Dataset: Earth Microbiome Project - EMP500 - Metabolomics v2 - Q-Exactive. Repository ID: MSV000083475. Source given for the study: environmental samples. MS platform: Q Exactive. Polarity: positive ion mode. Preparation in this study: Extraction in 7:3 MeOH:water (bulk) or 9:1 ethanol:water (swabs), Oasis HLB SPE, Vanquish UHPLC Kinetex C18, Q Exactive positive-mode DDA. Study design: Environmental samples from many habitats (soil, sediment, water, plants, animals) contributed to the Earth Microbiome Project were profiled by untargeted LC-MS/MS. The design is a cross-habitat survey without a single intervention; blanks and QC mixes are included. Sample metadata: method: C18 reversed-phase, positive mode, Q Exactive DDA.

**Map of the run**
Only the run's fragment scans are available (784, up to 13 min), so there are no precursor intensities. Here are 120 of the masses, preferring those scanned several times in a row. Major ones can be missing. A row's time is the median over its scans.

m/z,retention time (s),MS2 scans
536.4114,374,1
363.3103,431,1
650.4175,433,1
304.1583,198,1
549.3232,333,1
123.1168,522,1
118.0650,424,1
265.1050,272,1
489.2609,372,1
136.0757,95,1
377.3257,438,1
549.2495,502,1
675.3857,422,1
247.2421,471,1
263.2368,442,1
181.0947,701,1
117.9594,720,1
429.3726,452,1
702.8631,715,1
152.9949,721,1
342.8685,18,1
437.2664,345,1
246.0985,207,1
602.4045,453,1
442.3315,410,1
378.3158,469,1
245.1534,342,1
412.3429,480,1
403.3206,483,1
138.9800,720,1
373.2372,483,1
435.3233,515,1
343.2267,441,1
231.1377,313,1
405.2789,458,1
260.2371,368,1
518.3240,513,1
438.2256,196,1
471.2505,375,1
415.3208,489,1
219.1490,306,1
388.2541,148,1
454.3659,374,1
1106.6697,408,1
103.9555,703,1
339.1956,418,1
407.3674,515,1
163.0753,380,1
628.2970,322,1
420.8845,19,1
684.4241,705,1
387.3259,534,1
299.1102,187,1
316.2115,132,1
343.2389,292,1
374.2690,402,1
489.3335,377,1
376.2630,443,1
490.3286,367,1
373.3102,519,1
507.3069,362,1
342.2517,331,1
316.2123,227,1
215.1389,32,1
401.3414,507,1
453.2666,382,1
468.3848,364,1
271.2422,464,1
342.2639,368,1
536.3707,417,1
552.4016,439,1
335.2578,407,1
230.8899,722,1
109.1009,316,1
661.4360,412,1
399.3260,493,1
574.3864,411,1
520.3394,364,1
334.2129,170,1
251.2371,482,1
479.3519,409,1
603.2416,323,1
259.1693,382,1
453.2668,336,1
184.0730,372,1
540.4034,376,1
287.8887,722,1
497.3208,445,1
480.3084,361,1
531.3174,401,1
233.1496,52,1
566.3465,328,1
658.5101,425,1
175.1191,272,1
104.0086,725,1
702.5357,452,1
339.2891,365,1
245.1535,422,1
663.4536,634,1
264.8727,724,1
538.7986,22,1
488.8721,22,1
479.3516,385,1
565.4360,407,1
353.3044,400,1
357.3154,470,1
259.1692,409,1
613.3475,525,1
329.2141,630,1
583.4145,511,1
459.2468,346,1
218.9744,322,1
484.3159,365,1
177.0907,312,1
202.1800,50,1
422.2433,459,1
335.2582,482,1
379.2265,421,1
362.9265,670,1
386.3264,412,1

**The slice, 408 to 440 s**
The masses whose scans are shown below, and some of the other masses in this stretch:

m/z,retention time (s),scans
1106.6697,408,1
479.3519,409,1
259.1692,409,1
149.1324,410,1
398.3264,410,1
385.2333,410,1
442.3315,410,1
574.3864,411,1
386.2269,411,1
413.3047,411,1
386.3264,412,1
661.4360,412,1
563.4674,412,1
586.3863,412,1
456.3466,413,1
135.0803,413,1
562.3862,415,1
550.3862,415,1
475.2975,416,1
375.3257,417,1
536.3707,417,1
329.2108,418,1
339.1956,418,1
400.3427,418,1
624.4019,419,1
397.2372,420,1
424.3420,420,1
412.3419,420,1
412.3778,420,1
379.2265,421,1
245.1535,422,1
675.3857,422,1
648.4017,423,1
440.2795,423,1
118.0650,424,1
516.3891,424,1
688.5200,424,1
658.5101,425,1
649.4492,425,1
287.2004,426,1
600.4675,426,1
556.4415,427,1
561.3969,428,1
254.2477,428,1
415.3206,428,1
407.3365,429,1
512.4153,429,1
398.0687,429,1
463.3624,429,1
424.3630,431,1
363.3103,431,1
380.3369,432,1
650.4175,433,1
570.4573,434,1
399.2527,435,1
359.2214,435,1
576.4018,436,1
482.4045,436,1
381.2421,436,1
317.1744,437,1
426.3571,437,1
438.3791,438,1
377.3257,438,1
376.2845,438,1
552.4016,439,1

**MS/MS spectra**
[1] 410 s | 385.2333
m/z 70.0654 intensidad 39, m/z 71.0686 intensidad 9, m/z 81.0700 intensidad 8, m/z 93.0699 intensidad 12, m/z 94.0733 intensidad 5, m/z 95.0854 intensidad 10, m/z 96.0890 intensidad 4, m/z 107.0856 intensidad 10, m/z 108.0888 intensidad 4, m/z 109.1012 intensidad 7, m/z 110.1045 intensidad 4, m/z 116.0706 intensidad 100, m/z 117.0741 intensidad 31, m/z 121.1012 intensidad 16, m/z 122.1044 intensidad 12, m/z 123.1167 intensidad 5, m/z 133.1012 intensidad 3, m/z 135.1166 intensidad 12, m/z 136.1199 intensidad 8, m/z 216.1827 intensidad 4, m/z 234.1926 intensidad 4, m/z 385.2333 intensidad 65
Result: Small ions: 116.0706 C5H10NO2+, 109.1012 C8H13+, 107.0856 C8H11+, 95.0854 C7H11+, 93.0699 C7H9+, 81.0700 C6H9+, 70.0654 C4H8N+. No confident formula. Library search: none.

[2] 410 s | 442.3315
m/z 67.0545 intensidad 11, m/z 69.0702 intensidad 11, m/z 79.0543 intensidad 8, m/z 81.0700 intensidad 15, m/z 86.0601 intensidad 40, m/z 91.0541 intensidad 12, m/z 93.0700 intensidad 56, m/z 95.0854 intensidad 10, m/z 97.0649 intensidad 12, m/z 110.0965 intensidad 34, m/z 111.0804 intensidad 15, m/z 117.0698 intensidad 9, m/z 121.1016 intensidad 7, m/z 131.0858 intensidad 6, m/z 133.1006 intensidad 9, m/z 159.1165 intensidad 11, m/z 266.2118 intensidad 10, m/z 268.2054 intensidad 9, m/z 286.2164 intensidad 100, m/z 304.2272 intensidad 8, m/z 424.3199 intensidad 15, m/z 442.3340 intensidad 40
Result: Ion formula C28H44NO3+; adduct and structure open. Confidence 0.98.
Assigned peaks:
67.0545 C5H7+
69.0702 C5H9+
79.0543 C6H7+
81.0700 C6H9+
86.0601 C4H8NO+
91.0541 C7H7+
93.0700 C7H9+
95.0854 C7H11+
97.0649 C6H9O+
110.0965 C7H12N+
111.0804 C7H11O+
117.0698 C9H9+
131.0858 C10H11+
133.1006 C10H13+
159.1165 C12H15+
266.2118 C16H28NO2+
268.2054 C19H26N+
286.2164 C19H28NO+
304.2272 C19H30NO2+
424.3199 C28H42NO2+
442.3340 C28H44NO3+ precursor

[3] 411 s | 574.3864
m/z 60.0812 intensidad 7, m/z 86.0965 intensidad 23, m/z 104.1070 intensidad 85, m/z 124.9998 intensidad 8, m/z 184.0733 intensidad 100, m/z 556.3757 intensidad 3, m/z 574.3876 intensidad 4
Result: Level 3: LPC 22:3 | C30H56NO7P | [M+H]+. Double-bond position and branching are not determined.
Assigned peaks:
60.0812 C3H10N+
86.0965 C5H12N+
104.1070 C5H14NO+
124.9998 C2H6O4P+
184.0733 C5H15NO4P+
574.3876 C30H57NO7P+ precursor

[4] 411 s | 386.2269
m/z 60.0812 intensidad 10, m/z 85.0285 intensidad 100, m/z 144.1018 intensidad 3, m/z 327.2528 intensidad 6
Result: Small ions: 85.0285 C4H5O2+, 60.0812 C3H10N+. No confident formula. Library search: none.

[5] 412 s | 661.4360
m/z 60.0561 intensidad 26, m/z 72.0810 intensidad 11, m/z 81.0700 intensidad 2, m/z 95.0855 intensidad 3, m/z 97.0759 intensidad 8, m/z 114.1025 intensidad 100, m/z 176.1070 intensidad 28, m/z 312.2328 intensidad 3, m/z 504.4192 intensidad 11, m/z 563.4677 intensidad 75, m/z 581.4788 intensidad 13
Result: Losses from the precursor: SO3 to 581.4788. Small ions: 114.1025 C5H12N3+, 97.0759 C5H9N2+, 72.0810 C4H10N+. No confident formula. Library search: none.

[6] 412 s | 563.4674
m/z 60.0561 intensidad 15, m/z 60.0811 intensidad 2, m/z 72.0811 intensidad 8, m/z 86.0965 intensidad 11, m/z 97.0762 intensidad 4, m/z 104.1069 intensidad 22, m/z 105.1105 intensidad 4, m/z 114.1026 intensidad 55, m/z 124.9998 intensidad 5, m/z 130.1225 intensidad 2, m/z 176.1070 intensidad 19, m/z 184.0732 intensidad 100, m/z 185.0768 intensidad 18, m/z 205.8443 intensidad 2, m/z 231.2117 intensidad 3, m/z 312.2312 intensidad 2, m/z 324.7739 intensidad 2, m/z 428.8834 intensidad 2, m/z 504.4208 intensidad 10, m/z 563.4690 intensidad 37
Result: Small ions: 114.1026 C5H12N3+, 104.1069 C5H14NO+, 86.0965 C5H12N+, 72.0811 C4H10N+. No confident formula. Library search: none.

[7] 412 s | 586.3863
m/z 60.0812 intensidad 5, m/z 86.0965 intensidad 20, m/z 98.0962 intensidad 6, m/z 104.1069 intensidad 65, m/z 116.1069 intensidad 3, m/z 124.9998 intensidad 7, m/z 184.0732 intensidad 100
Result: [M+H]+ of LPC 23:4, C31H56NO7P (rule-based lipid annotation).
Assigned peaks:
60.0812 C3H10N+
86.0965 C5H12N+
98.0962 C6H12N+
104.1069 C5H14NO+
124.9998 C2H6O4P+
184.0732 C5H15NO4P+

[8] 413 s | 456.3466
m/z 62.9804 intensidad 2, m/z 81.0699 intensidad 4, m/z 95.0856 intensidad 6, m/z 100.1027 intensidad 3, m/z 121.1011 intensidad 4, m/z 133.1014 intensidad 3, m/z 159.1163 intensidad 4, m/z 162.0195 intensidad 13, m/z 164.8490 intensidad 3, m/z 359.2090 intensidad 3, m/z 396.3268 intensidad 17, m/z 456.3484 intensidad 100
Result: Ion formula C29H46NO3+; adduct and structure open. Confidence 0.90.
Assigned peaks:
81.0699 C6H9+
95.0856 C7H11+
133.1014 C10H13+
159.1163 C12H15+
396.3268 C27H42NO+
456.3484 C29H46NO3+ precursor
Structure candidates, most likely first:
10% CC(=O)OC1CCC2(C)C(C1)C(=O)CC1C3CCC4C(C)C5CCC(C)CN5CC4C3CC12 as [M+H]+
5% CC(=O)OC1CCC2(C)C3CCC4(C)C(C(C)CCCC(C)C)CCC4C3CC(=NO)C23OC13 as [M+H-H2O]+
85% not listed

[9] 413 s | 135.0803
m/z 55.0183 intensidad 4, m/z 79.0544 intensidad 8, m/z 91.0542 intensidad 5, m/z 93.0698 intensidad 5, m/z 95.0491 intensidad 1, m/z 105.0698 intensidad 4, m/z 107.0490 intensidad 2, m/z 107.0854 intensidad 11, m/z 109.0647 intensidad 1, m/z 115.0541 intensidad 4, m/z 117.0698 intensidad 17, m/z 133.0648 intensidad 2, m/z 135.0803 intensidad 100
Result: Level 3: related to the [M+H]+ ion of cinnamaldehyde, O=CC=Cc1ccccc1, with +H2 (+2.0157 Da). Formula C9H10O, [M+H]+. Likely change: two more hydrogens (a reduced form). Treat the relationship as a lead only.
Assigned peaks:
55.0183 C3H3O+
79.0544 C6H7+
91.0542 C7H7+
93.0698 C7H9+
95.0491 C6H7O+
105.0698 C8H9+
107.0490 C7H7O+
107.0854 C8H11+
117.0698 C9H9+
135.0803 C9H11O+ precursor

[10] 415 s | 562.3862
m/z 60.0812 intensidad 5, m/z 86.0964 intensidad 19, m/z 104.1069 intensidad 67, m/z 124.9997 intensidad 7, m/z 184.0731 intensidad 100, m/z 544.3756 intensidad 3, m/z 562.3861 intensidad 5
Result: lysophosphatidylcholine; LPC 21:2; C29H56NO7P; [M+H]+.
Assigned peaks:
60.0812 C3H10N+
86.0964 C5H12N+
104.1069 C5H14NO+
124.9997 C2H6O4P+
184.0731 C5H15NO4P+
562.3861 C29H57NO7P+ precursor

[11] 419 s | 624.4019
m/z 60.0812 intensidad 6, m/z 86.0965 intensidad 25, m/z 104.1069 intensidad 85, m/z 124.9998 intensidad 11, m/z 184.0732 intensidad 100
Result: Ion formula C34H59NO7P+; adduct and structure open. Confidence 0.98. Likely class: Glycerophospholipids.
Assigned peaks:
60.0812 C3H10N+
86.0965 C5H12N+
104.1069 C5H14NO+
124.9998 C2H6O4P+
184.0732 C5H15NO4P+

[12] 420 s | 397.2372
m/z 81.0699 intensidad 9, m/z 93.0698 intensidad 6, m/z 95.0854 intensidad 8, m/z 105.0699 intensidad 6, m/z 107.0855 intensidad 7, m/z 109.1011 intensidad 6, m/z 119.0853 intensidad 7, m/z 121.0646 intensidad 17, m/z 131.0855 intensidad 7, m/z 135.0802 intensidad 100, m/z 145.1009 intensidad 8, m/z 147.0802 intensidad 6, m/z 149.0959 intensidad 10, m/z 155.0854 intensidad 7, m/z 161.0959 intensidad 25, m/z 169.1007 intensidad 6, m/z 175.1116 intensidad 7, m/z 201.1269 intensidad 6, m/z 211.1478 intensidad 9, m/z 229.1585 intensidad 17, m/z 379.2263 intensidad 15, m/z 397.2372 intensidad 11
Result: Ion formula C25H33O4+; adduct and structure open. Confidence 1.00.
Assigned peaks:
81.0699 C6H9+
93.0698 C7H9+
95.0854 C7H11+
105.0699 C8H9+
107.0855 C8H11+
109.1011 C8H13+
119.0853 C9H11+
121.0646 C8H9O+
131.0855 C10H11+
135.0802 C9H11O+
145.1009 C11H13+
147.0802 C10H11O+
149.0959 C10H13O+
155.0854 C12H11+
161.0959 C11H13O+
169.1007 C13H13+
175.1116 C12H15O+
201.1269 C14H17O+
211.1478 C16H19+
229.1585 C16H21O+
379.2263 C25H31O3+
397.2372 C25H33O4+ precursor
Structure candidates for C25H32O4 [M+H]+, most likely first:
15% CC(C=CC=C(C)CCCc1ccoc1)=CCCC(C)C=C1OC(=O)C(C)=C1O
10% Ircinianin, CC(=CC1C=C(C)C2CCC(C)C2C12OC(=O)C(C)=C2O)CCCc1ccoc1
6% CC(=CC=CC1(C)CCCc2ccoc21)CCCC(C)C=C1OC(=O)C(C)=C1O
69% not listed

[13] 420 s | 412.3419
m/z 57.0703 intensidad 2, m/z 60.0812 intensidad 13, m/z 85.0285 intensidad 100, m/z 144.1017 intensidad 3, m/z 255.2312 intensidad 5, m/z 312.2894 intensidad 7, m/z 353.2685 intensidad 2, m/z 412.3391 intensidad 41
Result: CAR 17:1, C24H45NO4, [M+H]+; acylcarnitine by its class-specific fragments.
Assigned peaks:
60.0812 C3H10N+
85.0285 C4H5O2+
255.2312 C16H31O2+
312.2894 C19H38NO2+
412.3391 C24H46NO4+ precursor

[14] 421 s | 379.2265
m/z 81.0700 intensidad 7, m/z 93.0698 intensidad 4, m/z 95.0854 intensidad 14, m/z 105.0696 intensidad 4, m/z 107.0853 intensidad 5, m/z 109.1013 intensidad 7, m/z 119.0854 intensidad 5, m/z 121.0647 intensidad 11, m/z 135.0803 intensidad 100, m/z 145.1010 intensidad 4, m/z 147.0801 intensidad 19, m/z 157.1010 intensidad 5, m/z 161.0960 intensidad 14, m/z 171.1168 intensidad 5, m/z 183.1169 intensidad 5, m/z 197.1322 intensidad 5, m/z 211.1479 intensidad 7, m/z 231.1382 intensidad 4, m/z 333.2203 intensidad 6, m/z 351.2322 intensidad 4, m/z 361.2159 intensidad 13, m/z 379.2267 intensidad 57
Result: Ion formula C25H31O3+; adduct and structure open. Confidence 1.00.
Assigned peaks:
81.0700 C6H9+
95.0854 C7H11+
105.0696 C8H9+
107.0853 C8H11+
109.1013 C8H13+
119.0854 C9H11+
121.0647 C8H9O+
135.0803 C9H11O+
145.1010 C11H13+
147.0801 C10H11O+
157.1010 C12H13+
161.0960 C11H13O+
171.1168 C13H15+
183.1169 C14H15+
197.1322 C15H17+
211.1479 C16H19+
333.2203 C24H29O+
351.2322 C24H31O2+
361.2159 C25H29O2+
379.2267 C25H31O3+ precursor

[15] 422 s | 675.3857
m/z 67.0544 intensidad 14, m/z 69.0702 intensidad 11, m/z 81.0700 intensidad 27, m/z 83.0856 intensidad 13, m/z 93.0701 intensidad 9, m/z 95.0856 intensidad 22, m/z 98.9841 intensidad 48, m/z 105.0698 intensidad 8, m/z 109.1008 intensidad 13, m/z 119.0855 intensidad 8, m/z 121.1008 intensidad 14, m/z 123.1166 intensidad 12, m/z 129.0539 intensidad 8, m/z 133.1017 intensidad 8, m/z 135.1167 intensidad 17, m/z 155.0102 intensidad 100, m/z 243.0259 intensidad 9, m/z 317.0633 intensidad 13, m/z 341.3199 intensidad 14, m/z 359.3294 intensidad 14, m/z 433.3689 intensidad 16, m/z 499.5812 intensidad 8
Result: Small ions: 133.1017 C10H13+, 123.1166 C9H15+, 119.0855 C9H11+, 109.1008 C8H13+, 105.0698 C8H9+, 95.0856 C7H11+, 93.0701 C7H9+, 83.0856 C6H11+, 81.0700 C6H9+, 69.0702 C5H9+, 67.0544 C5H7+. Ranked ion formulas (unconfirmed): C34H60O11P+, score 0.23. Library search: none.

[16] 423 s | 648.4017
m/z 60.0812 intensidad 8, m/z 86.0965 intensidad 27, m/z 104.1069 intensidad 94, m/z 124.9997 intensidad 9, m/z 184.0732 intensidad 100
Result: ether phosphatidylcholine; PC O-28:8; C36H58NO7P; [M+H]+.
Assigned peaks:
60.0812 C3H10N+
86.0965 C5H12N+
104.1069 C5H14NO+
124.9997 C2H6O4P+
184.0732 C5H15NO4P+

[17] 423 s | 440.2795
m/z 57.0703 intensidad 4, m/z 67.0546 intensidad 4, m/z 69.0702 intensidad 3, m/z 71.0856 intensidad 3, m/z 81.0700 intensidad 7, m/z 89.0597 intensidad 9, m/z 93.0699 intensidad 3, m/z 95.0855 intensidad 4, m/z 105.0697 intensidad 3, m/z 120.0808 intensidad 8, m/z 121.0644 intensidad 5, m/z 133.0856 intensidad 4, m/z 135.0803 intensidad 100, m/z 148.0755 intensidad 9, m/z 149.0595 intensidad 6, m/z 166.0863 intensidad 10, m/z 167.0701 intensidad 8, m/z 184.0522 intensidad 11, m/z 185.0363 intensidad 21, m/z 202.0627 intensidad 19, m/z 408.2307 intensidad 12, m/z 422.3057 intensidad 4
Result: Ranked ion formulas (unconfirmed): C27H38NO4+, score 0.85. The first would be C27H37NO4 as [M+H]+. If C27H38NO4+: fragments: 167.0701 C9H11O3+, 166.0863 C9H12NO2+, 149.0595 C9H9O2+, 148.0755 C9H10NO+, 135.0803 C9H11O+, 121.0644 C8H9O+, 120.0808 C8H10N+, 95.0855 C7H11+, 81.0700 C6H9+, 67.0546 C5H7+, 57.0703 C4H9+. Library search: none.

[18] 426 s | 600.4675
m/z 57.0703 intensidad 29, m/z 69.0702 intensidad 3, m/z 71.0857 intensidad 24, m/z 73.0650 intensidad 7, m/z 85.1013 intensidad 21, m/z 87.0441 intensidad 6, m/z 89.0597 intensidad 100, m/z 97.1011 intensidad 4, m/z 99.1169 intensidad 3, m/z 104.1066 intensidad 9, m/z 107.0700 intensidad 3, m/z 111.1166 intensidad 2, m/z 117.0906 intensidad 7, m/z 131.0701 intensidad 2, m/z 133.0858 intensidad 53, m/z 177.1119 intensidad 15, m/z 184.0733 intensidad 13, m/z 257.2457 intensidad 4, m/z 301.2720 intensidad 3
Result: Ion formula C30H66NO10+; adduct and structure open. Confidence 1.00. Likely class: Organooxygen compounds.
Assigned peaks:
57.0703 C4H9+
71.0857 C5H11+
73.0650 C4H9O+
85.1013 C6H13+
87.0441 C4H7O2+
89.0597 C4H9O2+
117.0906 C6H13O2+
133.0858 C6H13O3+
177.1119 C8H17O4+

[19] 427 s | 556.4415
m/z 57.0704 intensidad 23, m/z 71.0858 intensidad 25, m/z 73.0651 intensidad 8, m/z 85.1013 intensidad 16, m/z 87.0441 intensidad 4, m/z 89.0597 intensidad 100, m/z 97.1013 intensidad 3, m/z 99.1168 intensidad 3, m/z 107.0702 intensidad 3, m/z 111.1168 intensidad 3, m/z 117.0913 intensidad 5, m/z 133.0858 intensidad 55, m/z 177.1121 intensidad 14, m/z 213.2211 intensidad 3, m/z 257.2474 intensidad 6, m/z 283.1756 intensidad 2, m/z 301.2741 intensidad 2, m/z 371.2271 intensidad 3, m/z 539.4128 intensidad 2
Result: [M+NH4]+ of C28H58O9; probably Octaethylene glycol monododecyl ether, CCCCCCCCCCCCOCCOCCOCCOCCOCCOCCOCCOCCO or a near isomer. Confidence 0.74. Likely class: Organooxygen compounds.
Assigned peaks:
57.0704 C4H9+
71.0858 C5H11+
73.0651 C4H9O+
85.1013 C6H13+
87.0441 C4H7O2+
89.0597 C4H9O2+
117.0913 C6H13O2+
133.0858 C6H13O3+
177.1121 C8H17O4+
257.2474 C16H33O2+

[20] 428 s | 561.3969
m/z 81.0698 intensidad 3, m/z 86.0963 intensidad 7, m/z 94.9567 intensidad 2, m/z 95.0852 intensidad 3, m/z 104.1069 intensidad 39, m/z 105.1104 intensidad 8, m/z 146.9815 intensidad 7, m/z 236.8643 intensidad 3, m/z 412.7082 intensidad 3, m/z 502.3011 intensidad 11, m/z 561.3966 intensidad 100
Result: Comes out with scan 19, and the two masses fit one molecule, C28H58O9, as [M+NH4]+ there and [M+Na]+ here. From this scan alone: Small ions: 104.1069 C5H14NO+, 95.0852 C7H11+, 86.0963 C5H12N+, 81.0698 C6H9+. No confident formula. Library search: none.

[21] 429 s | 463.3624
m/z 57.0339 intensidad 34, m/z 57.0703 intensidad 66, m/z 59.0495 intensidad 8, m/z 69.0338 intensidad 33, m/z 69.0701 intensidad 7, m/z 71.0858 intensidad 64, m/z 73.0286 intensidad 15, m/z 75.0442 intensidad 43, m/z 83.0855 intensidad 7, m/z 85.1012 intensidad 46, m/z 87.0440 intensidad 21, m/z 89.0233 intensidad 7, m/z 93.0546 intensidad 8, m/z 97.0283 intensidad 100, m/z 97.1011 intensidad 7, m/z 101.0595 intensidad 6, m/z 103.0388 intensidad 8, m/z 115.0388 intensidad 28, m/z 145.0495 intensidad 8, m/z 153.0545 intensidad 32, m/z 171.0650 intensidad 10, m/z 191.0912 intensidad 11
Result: Ion formula C25H51O7+; adduct and structure open. Confidence 0.95.
Assigned peaks:
57.0339 C3H5O+
57.0703 C4H9+
59.0495 C3H7O+
69.0338 C4H5O+
69.0701 C5H9+
71.0858 C5H11+
73.0286 C3H5O2+
75.0442 C3H7O2+
83.0855 C6H11+
85.1012 C6H13+
87.0440 C4H7O2+
89.0233 C3H5O3+
93.0546 C3H9O3+
97.0283 C5H5O2+
97.1011 C7H13+
101.0595 C5H9O2+
103.0388 C4H7O3+
115.0388 C5H7O3+
145.0495 C6H9O4+
153.0545 C8H9O3+
171.0650 C8H11O4+
191.0912 C8H15O5+

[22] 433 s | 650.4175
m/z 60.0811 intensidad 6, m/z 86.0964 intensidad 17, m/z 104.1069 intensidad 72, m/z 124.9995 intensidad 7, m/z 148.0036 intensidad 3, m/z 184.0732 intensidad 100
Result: [M+H]+ of PC O-28:7, C36H60NO7P (rule-based lipid annotation).
Assigned peaks:
60.0811 C3H10N+
86.0964 C5H12N+
104.1069 C5H14NO+
124.9995 C2H6O4P+
184.0732 C5H15NO4P+

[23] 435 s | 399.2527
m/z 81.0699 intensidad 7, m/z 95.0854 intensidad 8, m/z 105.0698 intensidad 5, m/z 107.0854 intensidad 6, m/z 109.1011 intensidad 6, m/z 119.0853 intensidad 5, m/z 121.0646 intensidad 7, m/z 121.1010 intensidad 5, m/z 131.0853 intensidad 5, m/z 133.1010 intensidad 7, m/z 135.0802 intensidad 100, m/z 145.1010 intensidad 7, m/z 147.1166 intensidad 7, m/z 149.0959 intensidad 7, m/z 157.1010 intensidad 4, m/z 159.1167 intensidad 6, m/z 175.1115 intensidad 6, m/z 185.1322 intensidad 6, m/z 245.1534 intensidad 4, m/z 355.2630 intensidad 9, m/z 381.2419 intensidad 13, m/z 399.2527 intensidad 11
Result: Tentatively CC(=CCCc1ccoc1)CCC=C(C)CCCC(C)=Cc1oc(O)c(C)c1O or a related isomer (C25H34O4, [M+H]+). Confidence 0.52.
Assigned peaks:
81.0699 C6H9+
95.0854 C7H11+
105.0698 C8H9+
107.0854 C8H11+
109.1011 C8H13+
119.0853 C9H11+
121.0646 C8H9O+
131.0853 C10H11+
133.1010 C10H13+
135.0802 C9H11O+
145.1010 C11H13+
147.1166 C11H15+
149.0959 C10H13O+
157.1010 C12H13+
159.1167 C12H15+
175.1115 C12H15O+
185.1322 C14H17+
245.1534 C16H21O2+
355.2630 C24H35O2+
381.2419 C25H33O3+
399.2527 C25H35O4+ precursor
Structure candidates for C25H34O4 [M+H]+, most likely first:
24% CC(=CCCc1ccoc1)CCC=C(C)CCCC(C)=Cc1oc(O)c(C)c1O
76% not listed

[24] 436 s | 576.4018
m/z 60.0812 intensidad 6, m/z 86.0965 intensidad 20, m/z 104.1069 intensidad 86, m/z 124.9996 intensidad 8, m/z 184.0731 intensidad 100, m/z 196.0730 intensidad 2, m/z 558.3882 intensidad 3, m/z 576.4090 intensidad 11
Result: Level 3: LPC 22:2 | C30H58NO7P | [M+H]+.
Assigned peaks:
60.0812 C3H10N+
86.0965 C5H12N+
104.1069 C5H14NO+
124.9996 C2H6O4P+
184.0731 C5H15NO4P+
576.4090 C30H59NO7P+ precursor

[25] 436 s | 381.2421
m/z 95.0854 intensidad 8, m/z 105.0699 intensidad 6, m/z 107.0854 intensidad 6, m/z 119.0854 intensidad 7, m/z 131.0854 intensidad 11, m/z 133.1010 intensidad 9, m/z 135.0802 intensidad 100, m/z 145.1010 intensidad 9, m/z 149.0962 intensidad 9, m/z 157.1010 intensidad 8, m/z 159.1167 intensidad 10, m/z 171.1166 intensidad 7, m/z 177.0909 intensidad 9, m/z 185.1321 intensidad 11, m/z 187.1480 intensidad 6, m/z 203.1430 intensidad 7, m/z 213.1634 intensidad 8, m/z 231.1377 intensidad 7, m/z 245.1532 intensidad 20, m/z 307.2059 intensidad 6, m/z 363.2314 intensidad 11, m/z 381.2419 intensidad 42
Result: Comes out with scan 23, and together they fit one molecule, C25H34O4, as [M+H]+ there and [M+H-H2O]+ here. That would make the ion C25H33O3+.
Assigned peaks:
95.0854 C7H11+
105.0699 C8H9+
107.0854 C8H11+
119.0854 C9H11+
131.0854 C10H11+
133.1010 C10H13+
135.0802 C9H11O+
145.1010 C11H13+
149.0962 C10H13O+
157.1010 C12H13+
159.1167 C12H15+
171.1166 C13H15+
177.0909 C11H13O2+
185.1321 C14H17+
187.1480 C14H19+
203.1430 C14H19O+
213.1634 C16H21+
231.1377 C15H19O2+
245.1532 C16H21O2+
307.2059 C22H27O+
363.2314 C25H31O2+
381.2419 C25H33O3+ precursor

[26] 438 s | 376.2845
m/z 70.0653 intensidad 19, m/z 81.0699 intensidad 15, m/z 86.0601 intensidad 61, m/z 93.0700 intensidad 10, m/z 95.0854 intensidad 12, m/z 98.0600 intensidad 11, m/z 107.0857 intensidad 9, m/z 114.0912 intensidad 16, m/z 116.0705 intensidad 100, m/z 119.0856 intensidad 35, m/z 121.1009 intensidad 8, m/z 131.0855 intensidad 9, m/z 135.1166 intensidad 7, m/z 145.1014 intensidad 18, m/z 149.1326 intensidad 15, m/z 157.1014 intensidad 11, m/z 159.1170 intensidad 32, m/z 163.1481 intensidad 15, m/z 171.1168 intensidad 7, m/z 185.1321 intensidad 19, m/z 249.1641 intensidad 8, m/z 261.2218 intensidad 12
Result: Ion C23H38NO3+, likely [M+H]+ of C23H37NO3; structure open. Confidence 0.89. Likely class: Carboxylic acids and derivatives.
Assigned peaks:
70.0653 C4H8N+
81.0699 C6H9+
86.0601 C4H8NO+
93.0700 C7H9+
95.0854 C7H11+
98.0600 C5H8NO+
107.0857 C8H11+
114.0912 C6H12NO+
116.0705 C5H10NO2+
119.0856 C9H11+
131.0855 C10H11+
145.1014 C11H13+
149.1326 C11H17+
157.1014 C12H13+
159.1170 C12H15+
163.1481 C12H19+
171.1168 C13H15+
185.1321 C14H17+
261.2218 C18H29O+

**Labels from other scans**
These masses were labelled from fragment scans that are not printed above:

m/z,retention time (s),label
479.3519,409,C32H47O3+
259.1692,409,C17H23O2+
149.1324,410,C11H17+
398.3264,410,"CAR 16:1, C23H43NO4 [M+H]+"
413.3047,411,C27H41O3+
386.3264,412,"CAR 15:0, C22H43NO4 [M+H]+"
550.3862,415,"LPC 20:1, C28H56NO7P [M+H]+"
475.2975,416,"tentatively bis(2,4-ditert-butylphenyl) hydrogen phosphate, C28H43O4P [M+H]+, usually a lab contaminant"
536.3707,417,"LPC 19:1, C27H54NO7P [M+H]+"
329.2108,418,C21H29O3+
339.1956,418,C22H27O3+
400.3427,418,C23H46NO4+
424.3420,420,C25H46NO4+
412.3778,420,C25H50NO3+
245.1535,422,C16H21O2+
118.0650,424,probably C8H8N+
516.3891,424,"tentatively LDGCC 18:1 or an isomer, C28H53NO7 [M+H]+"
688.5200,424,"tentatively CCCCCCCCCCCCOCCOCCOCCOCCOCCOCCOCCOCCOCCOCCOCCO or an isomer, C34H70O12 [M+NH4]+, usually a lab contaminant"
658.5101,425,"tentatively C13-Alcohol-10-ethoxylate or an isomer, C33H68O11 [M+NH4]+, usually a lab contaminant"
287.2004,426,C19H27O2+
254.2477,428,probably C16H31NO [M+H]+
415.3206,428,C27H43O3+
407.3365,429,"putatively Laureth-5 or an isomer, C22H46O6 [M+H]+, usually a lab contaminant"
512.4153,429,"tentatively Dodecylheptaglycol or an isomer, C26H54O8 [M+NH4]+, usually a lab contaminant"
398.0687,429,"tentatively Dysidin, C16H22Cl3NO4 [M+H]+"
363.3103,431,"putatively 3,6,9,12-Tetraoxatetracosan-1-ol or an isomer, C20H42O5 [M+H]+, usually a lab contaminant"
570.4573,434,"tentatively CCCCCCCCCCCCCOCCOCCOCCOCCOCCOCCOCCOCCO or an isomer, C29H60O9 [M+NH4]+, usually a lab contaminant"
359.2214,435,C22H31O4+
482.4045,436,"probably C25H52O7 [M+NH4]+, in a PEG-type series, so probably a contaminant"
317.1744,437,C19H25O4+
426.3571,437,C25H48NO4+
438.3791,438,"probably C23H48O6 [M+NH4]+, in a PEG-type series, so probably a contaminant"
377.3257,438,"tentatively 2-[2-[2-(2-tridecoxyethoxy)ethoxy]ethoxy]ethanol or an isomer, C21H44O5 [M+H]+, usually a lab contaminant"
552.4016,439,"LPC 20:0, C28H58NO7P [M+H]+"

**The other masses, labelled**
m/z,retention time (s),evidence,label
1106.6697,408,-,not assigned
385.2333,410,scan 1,not assigned
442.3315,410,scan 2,C28H44NO3+
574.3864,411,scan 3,"LPC 22:3, C30H56NO7P [M+H]+"
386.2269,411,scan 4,not assigned
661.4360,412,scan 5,not assigned
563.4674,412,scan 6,not assigned
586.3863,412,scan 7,"LPC 23:4, C31H56NO7P [M+H]+"
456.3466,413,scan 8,C29H46NO3+
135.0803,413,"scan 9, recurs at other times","probably C9H10O [M+H]+ (perhaps background, or a peak's tail)"
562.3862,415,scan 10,"LPC 21:2, C29H56NO7P [M+H]+"
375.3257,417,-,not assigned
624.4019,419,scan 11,C34H59NO7P+
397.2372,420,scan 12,C25H33O4+
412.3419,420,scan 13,"CAR 17:1, C24H45NO4 [M+H]+"
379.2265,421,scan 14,C25H31O3+
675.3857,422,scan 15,not assigned
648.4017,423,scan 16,"PC O-28:8, C36H58NO7P [M+H]+"
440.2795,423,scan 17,not assigned
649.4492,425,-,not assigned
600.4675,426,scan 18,"C30H66NO10+, in a PEG-type series, so probably a contaminant"
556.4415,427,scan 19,"likely Octaethylene glycol monododecyl ether or an isomer, C28H58O9 [M+NH4]+, usually a lab contaminant"
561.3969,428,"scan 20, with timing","probably [M+Na]+ of the molecule that gives 556.4415 (likely Octaethylene glycol monododecyl ether or an isomer), usually a lab contaminant"
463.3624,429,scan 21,C25H51O7+
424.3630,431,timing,"probably [M+NH4]+ of the molecule that gives 407.3365 (putatively Laureth-5 or an isomer), usually a lab contaminant"
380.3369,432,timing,"probably [M+NH4]+ of the molecule that gives 363.3103 (putatively 3,6,9,12-Tetraoxatetracosan-1-ol or an isomer), usually a lab contaminant"
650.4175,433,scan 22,"PC O-28:7, C36H60NO7P [M+H]+"
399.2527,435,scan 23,"tentatively CC(=CCCc1ccoc1)CCC=C(C)CCCC(C)=Cc1oc(O)c(C)c1O or an isomer, C25H34O4 [M+H]+"
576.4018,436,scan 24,"LPC 22:2, C30H58NO7P [M+H]+"
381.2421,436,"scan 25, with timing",probably [M+H-H2O]+ of the molecule that gives 399.2527 (C25H34O4)
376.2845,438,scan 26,probably C23H37NO3 [M+H]+

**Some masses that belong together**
- At 427 s, 2 masses probably come from one molecule, likely Octaethylene glycol monododecyl ether or an isomer (C28H58O9), usually a lab contaminant: 556.4415 [M+NH4]+ and 561.3969 [M+Na]+.
- At 429 s, 2 masses probably come from one molecule, putatively Laureth-5 or an isomer (C22H46O6), usually a lab contaminant: 407.3365 [M+H]+ and 424.3630 [M+NH4]+.
- At 431 s, 2 masses probably come from one molecule, putatively 3,6,9,12-Tetraoxatetracosan-1-ol or an isomer (C20H42O5), usually a lab contaminant: 363.3103 [M+H]+ and 380.3369 [M+NH4]+.
- At 435 s, 2 masses probably come from one molecule, tentatively CC(=CCCc1ccoc1)CCC=C(C)CCCC(C)=Cc1oc(O)c(C)c1O or an isomer (C25H34O4): 399.2527 [M+H]+ and 381.2421 [M+H-H2O]+.